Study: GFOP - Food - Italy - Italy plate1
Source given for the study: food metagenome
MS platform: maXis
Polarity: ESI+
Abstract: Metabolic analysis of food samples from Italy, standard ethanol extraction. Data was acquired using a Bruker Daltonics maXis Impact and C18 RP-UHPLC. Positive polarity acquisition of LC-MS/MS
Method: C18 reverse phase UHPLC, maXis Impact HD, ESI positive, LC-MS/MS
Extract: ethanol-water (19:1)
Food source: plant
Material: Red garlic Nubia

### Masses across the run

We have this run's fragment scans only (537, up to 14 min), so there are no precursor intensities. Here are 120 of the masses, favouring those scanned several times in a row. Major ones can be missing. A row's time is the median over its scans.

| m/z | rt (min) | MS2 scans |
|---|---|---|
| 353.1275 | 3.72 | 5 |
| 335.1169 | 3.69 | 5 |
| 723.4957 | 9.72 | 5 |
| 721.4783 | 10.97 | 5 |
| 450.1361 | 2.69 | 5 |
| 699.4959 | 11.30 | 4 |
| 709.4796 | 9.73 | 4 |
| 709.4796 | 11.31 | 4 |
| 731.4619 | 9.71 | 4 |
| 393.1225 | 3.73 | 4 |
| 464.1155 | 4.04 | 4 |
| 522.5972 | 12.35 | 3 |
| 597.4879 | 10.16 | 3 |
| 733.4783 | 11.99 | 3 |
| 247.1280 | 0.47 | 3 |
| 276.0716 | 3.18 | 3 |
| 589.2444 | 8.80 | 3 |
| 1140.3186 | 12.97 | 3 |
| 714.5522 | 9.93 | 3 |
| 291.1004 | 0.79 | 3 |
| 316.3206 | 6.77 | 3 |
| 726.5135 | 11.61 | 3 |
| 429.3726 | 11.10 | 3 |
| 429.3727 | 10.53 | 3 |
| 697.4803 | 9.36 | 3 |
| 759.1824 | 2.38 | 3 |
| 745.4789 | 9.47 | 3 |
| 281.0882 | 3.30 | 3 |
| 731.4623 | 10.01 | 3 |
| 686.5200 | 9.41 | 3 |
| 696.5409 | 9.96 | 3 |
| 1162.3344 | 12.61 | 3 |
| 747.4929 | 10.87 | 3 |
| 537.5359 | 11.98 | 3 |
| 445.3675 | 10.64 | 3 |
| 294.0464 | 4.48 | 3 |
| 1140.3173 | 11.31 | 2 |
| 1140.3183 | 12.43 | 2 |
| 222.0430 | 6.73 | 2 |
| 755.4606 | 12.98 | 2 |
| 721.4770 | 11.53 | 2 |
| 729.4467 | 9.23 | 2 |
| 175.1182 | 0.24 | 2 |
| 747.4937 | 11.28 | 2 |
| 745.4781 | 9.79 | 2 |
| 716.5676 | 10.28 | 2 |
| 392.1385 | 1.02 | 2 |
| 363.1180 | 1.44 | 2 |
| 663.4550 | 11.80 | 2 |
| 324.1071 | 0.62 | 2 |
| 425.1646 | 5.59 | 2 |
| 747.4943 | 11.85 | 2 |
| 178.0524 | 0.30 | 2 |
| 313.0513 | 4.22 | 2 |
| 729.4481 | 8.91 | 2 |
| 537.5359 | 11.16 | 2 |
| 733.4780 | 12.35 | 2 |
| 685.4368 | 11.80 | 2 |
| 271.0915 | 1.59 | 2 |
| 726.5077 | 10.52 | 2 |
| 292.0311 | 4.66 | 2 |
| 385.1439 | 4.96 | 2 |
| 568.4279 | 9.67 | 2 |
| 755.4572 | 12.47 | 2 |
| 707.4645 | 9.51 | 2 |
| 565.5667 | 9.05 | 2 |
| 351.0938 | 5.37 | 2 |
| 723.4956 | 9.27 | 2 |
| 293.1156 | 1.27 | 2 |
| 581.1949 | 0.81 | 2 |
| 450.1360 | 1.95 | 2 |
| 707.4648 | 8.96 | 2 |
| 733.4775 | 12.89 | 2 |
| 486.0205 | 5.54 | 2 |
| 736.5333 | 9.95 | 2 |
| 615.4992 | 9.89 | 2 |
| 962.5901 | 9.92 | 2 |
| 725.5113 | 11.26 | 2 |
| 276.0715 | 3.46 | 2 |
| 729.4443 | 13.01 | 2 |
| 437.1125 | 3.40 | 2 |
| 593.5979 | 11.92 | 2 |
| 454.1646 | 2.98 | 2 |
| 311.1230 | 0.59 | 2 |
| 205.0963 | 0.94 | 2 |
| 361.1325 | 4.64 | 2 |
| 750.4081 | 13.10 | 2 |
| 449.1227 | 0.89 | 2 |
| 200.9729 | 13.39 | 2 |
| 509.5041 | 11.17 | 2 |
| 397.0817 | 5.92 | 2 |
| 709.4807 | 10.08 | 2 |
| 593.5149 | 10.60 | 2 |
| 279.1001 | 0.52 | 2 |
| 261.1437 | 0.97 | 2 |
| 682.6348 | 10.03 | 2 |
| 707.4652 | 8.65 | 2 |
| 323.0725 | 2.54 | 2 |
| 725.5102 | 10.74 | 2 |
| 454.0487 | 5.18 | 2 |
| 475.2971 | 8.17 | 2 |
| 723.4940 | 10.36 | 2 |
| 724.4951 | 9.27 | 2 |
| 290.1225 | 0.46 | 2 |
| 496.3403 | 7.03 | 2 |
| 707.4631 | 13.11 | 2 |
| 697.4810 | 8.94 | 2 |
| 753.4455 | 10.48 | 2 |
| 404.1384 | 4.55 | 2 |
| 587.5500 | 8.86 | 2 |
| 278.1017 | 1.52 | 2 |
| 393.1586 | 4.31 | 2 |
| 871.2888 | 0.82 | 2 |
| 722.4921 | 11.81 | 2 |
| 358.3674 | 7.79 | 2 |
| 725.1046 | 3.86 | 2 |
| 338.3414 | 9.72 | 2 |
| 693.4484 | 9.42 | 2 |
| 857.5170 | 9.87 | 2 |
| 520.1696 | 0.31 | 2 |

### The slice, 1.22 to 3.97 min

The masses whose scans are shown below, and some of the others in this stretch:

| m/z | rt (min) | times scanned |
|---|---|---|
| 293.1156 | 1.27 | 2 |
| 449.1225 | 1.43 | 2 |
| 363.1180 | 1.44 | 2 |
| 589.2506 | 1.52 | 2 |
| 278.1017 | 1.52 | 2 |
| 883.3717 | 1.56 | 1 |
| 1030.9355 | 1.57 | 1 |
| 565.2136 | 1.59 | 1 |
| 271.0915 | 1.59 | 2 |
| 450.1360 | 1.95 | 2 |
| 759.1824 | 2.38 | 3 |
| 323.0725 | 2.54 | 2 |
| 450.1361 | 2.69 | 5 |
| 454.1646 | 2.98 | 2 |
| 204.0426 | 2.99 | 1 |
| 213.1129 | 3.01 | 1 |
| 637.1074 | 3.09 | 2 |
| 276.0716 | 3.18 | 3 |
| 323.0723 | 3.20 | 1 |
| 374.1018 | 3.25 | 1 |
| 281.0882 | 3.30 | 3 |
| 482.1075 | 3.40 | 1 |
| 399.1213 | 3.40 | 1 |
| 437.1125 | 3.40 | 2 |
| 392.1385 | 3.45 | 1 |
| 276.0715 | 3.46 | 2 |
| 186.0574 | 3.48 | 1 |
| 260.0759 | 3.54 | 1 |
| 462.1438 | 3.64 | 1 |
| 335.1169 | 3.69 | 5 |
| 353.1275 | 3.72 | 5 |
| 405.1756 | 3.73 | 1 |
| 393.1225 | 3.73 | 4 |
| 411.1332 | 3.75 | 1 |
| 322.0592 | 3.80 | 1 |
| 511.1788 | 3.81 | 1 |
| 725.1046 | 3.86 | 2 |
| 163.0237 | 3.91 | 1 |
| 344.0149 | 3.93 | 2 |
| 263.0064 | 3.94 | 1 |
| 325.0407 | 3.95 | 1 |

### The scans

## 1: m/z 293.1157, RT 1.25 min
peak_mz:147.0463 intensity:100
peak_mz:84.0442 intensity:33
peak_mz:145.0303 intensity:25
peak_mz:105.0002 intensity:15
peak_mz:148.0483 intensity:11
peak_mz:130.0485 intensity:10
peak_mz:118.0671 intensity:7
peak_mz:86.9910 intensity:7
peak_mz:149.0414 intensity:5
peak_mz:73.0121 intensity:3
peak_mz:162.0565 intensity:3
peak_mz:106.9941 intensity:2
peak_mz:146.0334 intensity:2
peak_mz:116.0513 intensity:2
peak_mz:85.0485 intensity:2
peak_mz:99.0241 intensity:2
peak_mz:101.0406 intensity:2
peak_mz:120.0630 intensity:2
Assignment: Peaks explained: 147.0463 C6H11O2S+, 145.0303 C6H9O2S+, 130.0485 C5H8NO3+, 118.0671 C5H12NS+, 105.0002 C3H5O2S+, 84.0442 C4H6NO+. Likely CCCSCC(NC(=O)CCC(N)C(=O)O)C(=O)O (C11H20N2O5S, [M+H]+). Class: Carboxylic acids and derivatives.
Structure candidates for C11H20N2O5S [M+H]+, most likely first: CCCSCC(NC(=O)CCC(N)C(=O)O)C(=O)O: 0.73 | something else: 0.27

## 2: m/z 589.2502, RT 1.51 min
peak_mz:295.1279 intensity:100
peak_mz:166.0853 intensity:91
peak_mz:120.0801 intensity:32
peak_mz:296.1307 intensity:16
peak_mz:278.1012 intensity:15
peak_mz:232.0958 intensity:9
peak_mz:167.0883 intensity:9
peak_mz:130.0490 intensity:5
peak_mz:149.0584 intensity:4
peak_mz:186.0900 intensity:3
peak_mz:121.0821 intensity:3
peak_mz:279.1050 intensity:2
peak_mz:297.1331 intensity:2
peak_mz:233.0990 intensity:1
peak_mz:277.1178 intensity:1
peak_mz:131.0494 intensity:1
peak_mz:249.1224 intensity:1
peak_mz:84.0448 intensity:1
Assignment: Assigned product ions: 295.1279 C14H19N2O5+, 166.0853 C9H12NO2+, 120.0801 C8H10N+. Ion formula C28H37N4O10+; adduct and structure open. Class: Carboxylic acids and derivatives.

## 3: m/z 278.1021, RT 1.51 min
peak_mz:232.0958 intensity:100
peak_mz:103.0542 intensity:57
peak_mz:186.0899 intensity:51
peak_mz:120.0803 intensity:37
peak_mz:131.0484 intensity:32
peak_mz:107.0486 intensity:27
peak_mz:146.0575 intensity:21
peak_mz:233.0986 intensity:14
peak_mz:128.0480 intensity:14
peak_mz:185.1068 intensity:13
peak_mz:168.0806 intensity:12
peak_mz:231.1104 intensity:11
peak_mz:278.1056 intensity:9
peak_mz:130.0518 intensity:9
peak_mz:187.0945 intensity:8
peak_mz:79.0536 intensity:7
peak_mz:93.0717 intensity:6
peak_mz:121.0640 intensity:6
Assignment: Assigned product ions: 232.0958 C13H14NO3+, 103.0542 C8H7+. Ion formula C14H16NO5+; adduct and structure open. Class: Carboxylic acids and derivatives.

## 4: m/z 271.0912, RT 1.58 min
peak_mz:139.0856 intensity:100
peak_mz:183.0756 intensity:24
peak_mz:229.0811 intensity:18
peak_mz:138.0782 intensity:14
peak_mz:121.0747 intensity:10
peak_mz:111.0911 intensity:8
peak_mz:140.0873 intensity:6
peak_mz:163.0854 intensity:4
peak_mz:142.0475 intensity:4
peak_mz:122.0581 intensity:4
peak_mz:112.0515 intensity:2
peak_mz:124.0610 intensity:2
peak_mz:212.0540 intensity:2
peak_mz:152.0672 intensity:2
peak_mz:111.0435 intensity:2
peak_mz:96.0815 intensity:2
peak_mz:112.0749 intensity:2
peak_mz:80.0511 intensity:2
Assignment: Tentative formulas, best first: C11H15N2O6+ 0.37. Neutral losses: C2H2O to 229.0811. Low-mass fragments fit 121.0747 C7H9N2+, 111.0911 C6H11N2+.

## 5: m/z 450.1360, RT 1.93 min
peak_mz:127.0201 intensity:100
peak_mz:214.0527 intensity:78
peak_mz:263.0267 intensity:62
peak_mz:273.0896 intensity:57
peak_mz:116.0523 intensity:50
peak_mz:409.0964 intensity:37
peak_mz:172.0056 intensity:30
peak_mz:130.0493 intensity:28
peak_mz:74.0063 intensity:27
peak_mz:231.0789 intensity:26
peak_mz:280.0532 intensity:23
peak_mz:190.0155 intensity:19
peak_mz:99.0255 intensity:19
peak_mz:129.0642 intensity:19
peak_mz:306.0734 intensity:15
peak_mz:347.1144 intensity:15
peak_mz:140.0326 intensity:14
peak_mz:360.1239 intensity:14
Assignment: Fragment formulas: 273.0896 C11H17N2O4S+, 214.0527 C9H12NO3S+, 172.0056 C6H6NO3S+, 130.0493 C5H8NO3+, 127.0201 C6H7OS+, 116.0523 C5H10NS+. Tentatively CC=CSCC(NC(=O)CCC(N)C(=O)O)C(=O)NC(CS(=O)C=CC)C(=O)O or a related isomer (C17H27N3O7S2, [M+H]+).

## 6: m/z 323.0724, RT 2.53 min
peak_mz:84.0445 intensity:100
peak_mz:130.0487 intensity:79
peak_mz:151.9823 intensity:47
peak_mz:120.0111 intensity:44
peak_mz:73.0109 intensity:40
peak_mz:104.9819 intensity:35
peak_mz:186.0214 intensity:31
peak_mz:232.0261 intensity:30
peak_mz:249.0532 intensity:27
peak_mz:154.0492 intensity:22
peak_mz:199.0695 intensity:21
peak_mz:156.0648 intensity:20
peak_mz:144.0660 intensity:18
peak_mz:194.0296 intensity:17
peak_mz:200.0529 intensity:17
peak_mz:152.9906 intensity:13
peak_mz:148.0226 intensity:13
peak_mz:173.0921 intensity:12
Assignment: Assigned product ions: 186.0214 C7H8NO3S+, 151.9823 C3H6NO2S2+, 130.0487 C5H8NO3+, 120.0111 C3H6NO2S+, 84.0445 C4H6NO+, 73.0109 C3H5S+. Tentatively gamma-glutamyl-S-allylmercaptocysteine, C=CCSSCC(NC(=O)CCC(N)C(=O)O)C(=O)O (C11H18N2O5S2, [M+H]+). Class: Carboxylic acids and derivatives.
Structure candidates for C11H18N2O5S2 [M+H]+, most likely first: gamma-glutamyl-S-allylmercaptocysteine, C=CCSSCC(NC(=O)CCC(N)C(=O)O)C(=O)O: 0.68 | something else: 0.32

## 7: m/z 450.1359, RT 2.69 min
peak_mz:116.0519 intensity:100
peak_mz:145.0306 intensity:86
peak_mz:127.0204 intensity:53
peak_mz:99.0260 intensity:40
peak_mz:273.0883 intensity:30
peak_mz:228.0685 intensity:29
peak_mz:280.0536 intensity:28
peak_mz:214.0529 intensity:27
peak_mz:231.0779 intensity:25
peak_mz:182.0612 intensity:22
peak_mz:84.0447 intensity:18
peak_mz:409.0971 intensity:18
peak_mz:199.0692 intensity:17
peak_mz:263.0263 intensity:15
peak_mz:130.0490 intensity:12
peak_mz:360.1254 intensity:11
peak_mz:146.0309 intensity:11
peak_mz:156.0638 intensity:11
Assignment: Peaks explained: 145.0306 C6H9O2S+, 127.0204 C6H7OS+, 116.0519 C5H10NS+, 99.0260 C5H7S+. Tentatively CC=CSCC(NC(=O)CCC(N)C(=O)O)C(=O)NC(CS(=O)C=CC)C(=O)O or a related isomer (C17H27N3O7S2, [M+H]+).

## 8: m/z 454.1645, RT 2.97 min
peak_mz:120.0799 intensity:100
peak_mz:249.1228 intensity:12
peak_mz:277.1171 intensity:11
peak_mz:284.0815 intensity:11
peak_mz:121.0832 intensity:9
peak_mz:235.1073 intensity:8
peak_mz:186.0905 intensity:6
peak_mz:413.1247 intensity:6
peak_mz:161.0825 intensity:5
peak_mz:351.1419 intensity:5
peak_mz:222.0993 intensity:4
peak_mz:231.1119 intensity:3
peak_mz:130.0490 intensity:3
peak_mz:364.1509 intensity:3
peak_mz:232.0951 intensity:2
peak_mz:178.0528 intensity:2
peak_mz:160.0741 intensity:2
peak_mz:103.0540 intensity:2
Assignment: Fragments: 277.1171 C14H17N2O4+, 249.1228 C13H17N2O3+, 235.1073 C12H15N2O3+, 120.0799 C8H10N+. Ion C20H28N3O7S+, likely [M+H]+ of C20H27N3O7S; structure open. Class: Carboxylic acids and derivatives.
Structure candidates for C20H27N3O7S [M+H]+, most likely first: C=CC[S+]([O-])CC(NC(=O)C(Cc1ccccc1)NC(=O)CCC(N)C(=O)O)C(=O)O (in silico): 0.16 | something else: 0.84

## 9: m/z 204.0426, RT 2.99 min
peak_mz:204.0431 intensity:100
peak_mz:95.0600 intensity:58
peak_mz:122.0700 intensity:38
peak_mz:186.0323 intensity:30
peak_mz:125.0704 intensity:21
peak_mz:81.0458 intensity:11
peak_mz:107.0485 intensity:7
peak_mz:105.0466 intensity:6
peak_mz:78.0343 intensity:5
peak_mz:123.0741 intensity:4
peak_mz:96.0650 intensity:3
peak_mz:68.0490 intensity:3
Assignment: Fragment formulas: 186.0323 C6H8N3O2S+, 122.0700 C6H8N3+, 95.0600 C5H7N2+. Ion C6H10N3O3S+, likely [M+H]+ of C6H9N3O3S; structure open.

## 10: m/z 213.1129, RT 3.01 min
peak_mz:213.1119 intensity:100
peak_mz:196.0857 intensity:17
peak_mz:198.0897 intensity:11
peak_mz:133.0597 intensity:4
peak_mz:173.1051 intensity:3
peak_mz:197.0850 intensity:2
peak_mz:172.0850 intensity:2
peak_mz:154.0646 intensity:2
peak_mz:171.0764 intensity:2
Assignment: Ion C12H13N4+, likely [M+H]+ of C12H12N4; structure open. This scan alone may not settle the call.
Structure candidates for C12H12N4 [M+H]+, most likely first: Cc1cc2ncccc2c2nc(N)n(C)c12: 0.42 | something else: 0.58

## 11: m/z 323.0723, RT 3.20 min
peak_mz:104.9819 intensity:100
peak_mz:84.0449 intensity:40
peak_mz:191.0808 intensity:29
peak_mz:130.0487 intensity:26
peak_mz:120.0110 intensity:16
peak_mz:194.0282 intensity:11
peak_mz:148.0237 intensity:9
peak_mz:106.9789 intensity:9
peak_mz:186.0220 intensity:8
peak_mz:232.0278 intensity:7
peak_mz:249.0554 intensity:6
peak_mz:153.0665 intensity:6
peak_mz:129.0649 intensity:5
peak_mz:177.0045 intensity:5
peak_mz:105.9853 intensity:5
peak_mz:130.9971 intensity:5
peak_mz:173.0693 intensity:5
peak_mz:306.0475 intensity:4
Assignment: Assigned ions: 191.0808 C10H11N2O2+, 130.0487 C5H8NO3+, 120.0110 C3H6NO2S+, 84.0449 C4H6NO+. Likely gamma-glutamyl-S-allylmercaptocysteine, C=CCSSCC(NC(=O)CCC(N)C(=O)O)C(=O)O (C11H18N2O5S2, [M+H]+). Class: Carboxylic acids and derivatives.
Structure candidates for C11H18N2O5S2 [M+H]+, most likely first: gamma-glutamyl-S-allylmercaptocysteine, C=CCSSCC(NC(=O)CCC(N)C(=O)O)C(=O)O: 0.75 | something else: 0.25

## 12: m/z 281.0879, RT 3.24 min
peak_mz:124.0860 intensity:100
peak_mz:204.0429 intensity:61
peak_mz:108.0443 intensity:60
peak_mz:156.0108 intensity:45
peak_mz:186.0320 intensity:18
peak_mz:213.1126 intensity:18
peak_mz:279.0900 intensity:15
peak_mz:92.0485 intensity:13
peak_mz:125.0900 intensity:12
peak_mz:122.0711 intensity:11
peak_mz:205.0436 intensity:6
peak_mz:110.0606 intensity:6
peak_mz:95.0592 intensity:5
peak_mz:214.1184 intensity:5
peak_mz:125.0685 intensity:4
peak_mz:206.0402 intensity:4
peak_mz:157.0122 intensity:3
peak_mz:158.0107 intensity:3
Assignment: Low-mass fragments fit 124.0860 C6H10N3+, 108.0443 C6H6NO+, 95.0592 C5H7N2+, 92.0485 C6H6N+.

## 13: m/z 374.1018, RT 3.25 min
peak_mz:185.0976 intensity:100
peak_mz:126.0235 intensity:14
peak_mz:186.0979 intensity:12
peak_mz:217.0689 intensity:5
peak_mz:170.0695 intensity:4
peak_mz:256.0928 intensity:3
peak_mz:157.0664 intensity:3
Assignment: Tentative formulas, best first: C14H20N3O7S+ 0.10.

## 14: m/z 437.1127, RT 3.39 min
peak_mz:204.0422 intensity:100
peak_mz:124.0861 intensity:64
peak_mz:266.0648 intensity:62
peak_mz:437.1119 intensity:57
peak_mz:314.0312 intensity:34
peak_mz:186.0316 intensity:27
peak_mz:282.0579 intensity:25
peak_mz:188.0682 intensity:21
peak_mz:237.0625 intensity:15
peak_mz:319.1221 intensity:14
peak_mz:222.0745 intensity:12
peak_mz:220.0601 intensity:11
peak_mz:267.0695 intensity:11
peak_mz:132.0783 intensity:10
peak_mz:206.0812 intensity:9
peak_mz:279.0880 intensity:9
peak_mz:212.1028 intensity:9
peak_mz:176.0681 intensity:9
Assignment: Tentative formulas, best first: C21H22N2NaO5S+ 0.34. Low-mass fragments fit 124.0861 C6H10N3+.

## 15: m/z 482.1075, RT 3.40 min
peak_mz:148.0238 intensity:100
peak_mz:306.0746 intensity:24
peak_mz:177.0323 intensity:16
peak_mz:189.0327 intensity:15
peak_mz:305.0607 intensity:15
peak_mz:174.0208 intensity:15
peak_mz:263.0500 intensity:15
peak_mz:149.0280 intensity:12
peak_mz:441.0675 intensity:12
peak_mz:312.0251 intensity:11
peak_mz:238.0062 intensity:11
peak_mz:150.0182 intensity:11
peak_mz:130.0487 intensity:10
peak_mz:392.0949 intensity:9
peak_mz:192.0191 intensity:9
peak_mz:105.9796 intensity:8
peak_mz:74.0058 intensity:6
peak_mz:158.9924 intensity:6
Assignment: Tentative formulas, best first: C16H24N3O12S+ 0.11. Neutral losses: C6H8O6 to 306.0746. Low-mass fragments fit 130.0487 C5H8NO3+.

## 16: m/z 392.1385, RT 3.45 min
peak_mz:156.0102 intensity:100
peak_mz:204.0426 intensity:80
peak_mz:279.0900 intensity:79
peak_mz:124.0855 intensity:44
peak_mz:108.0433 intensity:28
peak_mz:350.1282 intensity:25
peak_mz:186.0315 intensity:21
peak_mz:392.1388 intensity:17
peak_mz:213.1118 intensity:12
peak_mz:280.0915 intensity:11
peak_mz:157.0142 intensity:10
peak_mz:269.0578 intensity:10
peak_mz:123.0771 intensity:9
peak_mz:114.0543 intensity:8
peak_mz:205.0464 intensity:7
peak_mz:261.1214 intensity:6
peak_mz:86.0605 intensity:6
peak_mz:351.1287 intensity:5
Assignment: Tentative formulas, best first: C17H22N5O4S+ 0.13. Neutral losses: C2H2O to 350.1282. Low-mass fragments fit 124.0855 C6H10N3+, 114.0543 C5H8NO2+, 86.0605 C4H8NO+.

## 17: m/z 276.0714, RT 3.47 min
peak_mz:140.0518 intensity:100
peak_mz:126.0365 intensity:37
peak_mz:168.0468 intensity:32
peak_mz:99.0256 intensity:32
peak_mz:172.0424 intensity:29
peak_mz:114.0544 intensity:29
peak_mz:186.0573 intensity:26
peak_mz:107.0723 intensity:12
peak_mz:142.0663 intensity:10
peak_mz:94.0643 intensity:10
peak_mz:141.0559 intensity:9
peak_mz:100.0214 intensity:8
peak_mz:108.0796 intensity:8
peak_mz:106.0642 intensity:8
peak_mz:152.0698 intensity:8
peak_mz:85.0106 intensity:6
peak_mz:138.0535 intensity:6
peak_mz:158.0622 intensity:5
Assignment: Fragments: 172.0424 C7H10NO2S+, 168.0468 C8H10NOS+, 140.0518 C7H10NS+, 126.0365 C6H8NS+, 114.0544 C5H8NO2+, 99.0256 C5H7S+. Ion C11H18NO3S2+, likely [M+H]+ of C11H17NO3S2; structure open. Class: Carboxylic acids and derivatives.

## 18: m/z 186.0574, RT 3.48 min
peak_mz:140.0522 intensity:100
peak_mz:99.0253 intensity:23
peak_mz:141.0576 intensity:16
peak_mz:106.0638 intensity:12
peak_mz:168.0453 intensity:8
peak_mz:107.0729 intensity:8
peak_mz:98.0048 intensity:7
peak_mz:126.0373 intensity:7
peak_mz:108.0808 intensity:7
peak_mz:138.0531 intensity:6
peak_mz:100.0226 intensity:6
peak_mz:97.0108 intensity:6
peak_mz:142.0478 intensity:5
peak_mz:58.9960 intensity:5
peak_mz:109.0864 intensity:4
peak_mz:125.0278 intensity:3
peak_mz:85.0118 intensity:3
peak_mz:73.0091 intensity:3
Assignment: Assigned product ions: 140.0522 C7H10NS+, 126.0373 C6H8NS+, 108.0808 C7H10N+, 106.0638 C7H8N+, 99.0253 C5H7S+, 98.0048 C4H4NS+. Ion C8H12NO2S+, likely [M+H]+ of C8H11NO2S; structure open.

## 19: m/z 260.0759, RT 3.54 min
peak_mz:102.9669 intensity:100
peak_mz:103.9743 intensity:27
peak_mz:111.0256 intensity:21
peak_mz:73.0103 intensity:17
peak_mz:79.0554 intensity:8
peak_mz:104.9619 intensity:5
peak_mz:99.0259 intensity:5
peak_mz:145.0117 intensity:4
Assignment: Tentative formulas, best first: C11H18NO2S2+ 0.31.

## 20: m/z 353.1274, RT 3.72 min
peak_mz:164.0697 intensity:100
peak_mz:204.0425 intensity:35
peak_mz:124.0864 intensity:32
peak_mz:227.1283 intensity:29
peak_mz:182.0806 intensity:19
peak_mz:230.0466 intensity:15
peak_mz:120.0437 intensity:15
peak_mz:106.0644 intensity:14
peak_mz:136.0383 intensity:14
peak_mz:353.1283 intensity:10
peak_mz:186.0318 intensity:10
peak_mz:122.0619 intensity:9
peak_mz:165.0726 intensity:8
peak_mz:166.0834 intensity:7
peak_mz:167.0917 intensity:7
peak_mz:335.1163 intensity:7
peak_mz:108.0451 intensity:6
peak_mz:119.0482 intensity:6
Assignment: Ion formula probably C15H21N4O4S+. Another ion of the same compound would help confirm this.

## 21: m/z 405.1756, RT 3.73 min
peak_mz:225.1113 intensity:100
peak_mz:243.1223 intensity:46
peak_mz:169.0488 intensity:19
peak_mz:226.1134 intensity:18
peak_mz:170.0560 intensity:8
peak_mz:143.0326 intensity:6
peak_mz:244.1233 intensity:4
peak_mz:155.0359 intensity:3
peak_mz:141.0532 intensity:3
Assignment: Neutral losses: C6H10O5 to 243.1223, C6H12O6 to 225.1113.

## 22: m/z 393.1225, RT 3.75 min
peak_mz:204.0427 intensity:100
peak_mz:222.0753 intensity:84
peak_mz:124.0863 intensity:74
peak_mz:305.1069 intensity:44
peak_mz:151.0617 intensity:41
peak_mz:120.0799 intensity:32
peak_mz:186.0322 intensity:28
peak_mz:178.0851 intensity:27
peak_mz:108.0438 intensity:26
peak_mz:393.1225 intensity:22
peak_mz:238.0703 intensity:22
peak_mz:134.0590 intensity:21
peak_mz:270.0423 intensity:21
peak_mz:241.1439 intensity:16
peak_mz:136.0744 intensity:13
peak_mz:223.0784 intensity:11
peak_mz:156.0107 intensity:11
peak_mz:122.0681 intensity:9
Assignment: Fragment formulas: 222.0753 C11H12NO4+, 124.0863 C6H10N3+. Ion C17H21N4O5S+, likely [M+H]+ of C17H20N4O5S; structure open. Class: Benzene and substituted derivatives.

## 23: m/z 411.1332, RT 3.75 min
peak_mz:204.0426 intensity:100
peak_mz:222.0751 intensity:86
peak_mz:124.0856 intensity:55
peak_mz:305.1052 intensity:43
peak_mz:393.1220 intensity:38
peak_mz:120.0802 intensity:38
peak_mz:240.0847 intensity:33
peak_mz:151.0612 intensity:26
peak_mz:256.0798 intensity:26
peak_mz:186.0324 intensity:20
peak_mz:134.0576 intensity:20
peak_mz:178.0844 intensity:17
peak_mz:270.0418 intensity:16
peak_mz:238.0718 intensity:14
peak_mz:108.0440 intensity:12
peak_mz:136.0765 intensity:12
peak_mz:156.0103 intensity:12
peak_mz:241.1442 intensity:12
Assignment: Ion formula probably C17H23N4O6S+. Another ion of the same compound would help confirm this.

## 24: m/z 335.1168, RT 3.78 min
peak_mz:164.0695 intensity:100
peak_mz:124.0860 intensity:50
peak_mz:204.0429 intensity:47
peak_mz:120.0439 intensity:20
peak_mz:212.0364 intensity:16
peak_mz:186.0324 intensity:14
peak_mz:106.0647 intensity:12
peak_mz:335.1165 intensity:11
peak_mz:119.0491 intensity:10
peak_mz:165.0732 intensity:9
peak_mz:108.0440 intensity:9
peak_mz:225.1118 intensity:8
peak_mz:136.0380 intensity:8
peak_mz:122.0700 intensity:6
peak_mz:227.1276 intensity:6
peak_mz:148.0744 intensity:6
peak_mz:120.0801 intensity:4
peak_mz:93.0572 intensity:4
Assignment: Peaks explained: 164.0695 C9H10NO2+, 124.0860 C6H10N3+. Ion C15H19N4O3S+, likely [M+H]+ of C15H18N4O3S; structure open. Class: Benzene and substituted derivatives.

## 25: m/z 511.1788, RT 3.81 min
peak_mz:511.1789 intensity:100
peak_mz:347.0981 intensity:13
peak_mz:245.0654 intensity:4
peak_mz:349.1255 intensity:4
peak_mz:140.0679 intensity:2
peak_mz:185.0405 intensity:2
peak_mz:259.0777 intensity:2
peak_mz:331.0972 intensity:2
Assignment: Peaks explained: 331.0972 C12H20NaO9+, 259.0777 C9H16NaO7+, 245.0654 C10H13O7+, 185.0405 C6H10NaO5+. Ion C22H32NaO12+, likely [M+Na]+ of C22H32O12; structure open.

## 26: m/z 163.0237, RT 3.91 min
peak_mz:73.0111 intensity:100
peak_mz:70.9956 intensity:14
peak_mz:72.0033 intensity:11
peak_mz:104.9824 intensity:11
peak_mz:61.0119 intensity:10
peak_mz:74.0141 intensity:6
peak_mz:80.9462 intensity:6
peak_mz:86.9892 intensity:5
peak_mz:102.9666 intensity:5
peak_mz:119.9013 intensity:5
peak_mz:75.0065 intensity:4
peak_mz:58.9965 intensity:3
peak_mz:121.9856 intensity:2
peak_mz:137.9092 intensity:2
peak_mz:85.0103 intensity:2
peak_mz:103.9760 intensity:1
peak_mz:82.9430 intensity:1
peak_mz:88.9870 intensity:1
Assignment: Tentative formulas, best first: C6H11OS2+ 0.47.

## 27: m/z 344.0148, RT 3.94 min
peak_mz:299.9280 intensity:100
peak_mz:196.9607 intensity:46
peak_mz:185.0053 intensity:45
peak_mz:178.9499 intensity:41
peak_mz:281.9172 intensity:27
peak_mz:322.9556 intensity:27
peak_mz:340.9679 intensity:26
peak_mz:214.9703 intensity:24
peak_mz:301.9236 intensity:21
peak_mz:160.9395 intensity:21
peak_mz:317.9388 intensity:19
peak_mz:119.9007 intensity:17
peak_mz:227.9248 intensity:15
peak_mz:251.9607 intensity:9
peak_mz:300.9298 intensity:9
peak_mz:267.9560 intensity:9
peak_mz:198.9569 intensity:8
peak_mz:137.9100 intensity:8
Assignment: Reads as inorganic or metal-containing ion.

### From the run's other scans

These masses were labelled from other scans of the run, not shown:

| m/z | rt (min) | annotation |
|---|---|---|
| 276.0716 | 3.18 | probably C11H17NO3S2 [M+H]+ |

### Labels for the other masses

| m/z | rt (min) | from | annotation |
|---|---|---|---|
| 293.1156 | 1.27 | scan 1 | likely CCCSCC(NC(=O)CCC(N)C(=O)O)C(=O)O, C11H20N2O5S [M+H]+ |
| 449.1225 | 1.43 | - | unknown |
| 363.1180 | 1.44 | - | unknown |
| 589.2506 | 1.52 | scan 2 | C28H37N4O10+ |
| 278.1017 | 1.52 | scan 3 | C14H16NO5+ |
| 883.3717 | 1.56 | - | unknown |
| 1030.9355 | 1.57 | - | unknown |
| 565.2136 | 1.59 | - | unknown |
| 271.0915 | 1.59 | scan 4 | unknown |
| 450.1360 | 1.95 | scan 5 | tentatively CC=CSCC(NC(=O)CCC(N)C(=O)O)C(=O)NC(CS(=O)C=CC)C(=O)O or an isomer, C17H27N3O7S2 [M+H]+ |
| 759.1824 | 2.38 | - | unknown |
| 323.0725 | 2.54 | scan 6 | tentatively gamma-glutamyl-S-allylmercaptocysteine, C11H18N2O5S2 [M+H]+ |
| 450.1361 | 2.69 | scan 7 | tentatively CC=CSCC(NC(=O)CCC(N)C(=O)O)C(=O)NC(CS(=O)C=CC)C(=O)O or an isomer, C17H27N3O7S2 [M+H]+ |
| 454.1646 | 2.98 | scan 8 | probably C20H27N3O7S [M+H]+ |
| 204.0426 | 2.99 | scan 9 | probably C6H9N3O3S [M+H]+ |
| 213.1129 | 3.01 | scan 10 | probably C12H12N4 [M+H]+ |
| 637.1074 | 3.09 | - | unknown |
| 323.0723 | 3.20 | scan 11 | likely gamma-glutamyl-S-allylmercaptocysteine, C11H18N2O5S2 [M+H]+ |
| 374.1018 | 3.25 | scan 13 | unknown |
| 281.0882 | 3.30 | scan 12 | unknown |
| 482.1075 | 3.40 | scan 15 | unknown |
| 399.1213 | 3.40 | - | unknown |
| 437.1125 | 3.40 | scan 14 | unknown |
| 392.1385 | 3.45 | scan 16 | unknown |
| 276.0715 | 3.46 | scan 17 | probably C11H17NO3S2 [M+H]+ |
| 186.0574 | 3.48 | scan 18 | probably C8H11NO2S [M+H]+ |
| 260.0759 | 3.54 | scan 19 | unknown |
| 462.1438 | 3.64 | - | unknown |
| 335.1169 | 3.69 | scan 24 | probably C15H18N4O3S [M+H]+ |
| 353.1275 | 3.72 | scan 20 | tentatively C15H21N4O4S+ |
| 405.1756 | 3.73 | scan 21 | unknown |
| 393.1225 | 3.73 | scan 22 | probably C17H20N4O5S [M+H]+ |
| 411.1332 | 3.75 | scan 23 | tentatively C17H23N4O6S+ |
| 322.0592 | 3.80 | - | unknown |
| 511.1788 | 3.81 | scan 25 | probably C22H32O12 [M+Na]+ |
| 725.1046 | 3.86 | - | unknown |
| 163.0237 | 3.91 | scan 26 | unknown |
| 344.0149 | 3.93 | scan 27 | probably an inorganic or metal-containing ion |
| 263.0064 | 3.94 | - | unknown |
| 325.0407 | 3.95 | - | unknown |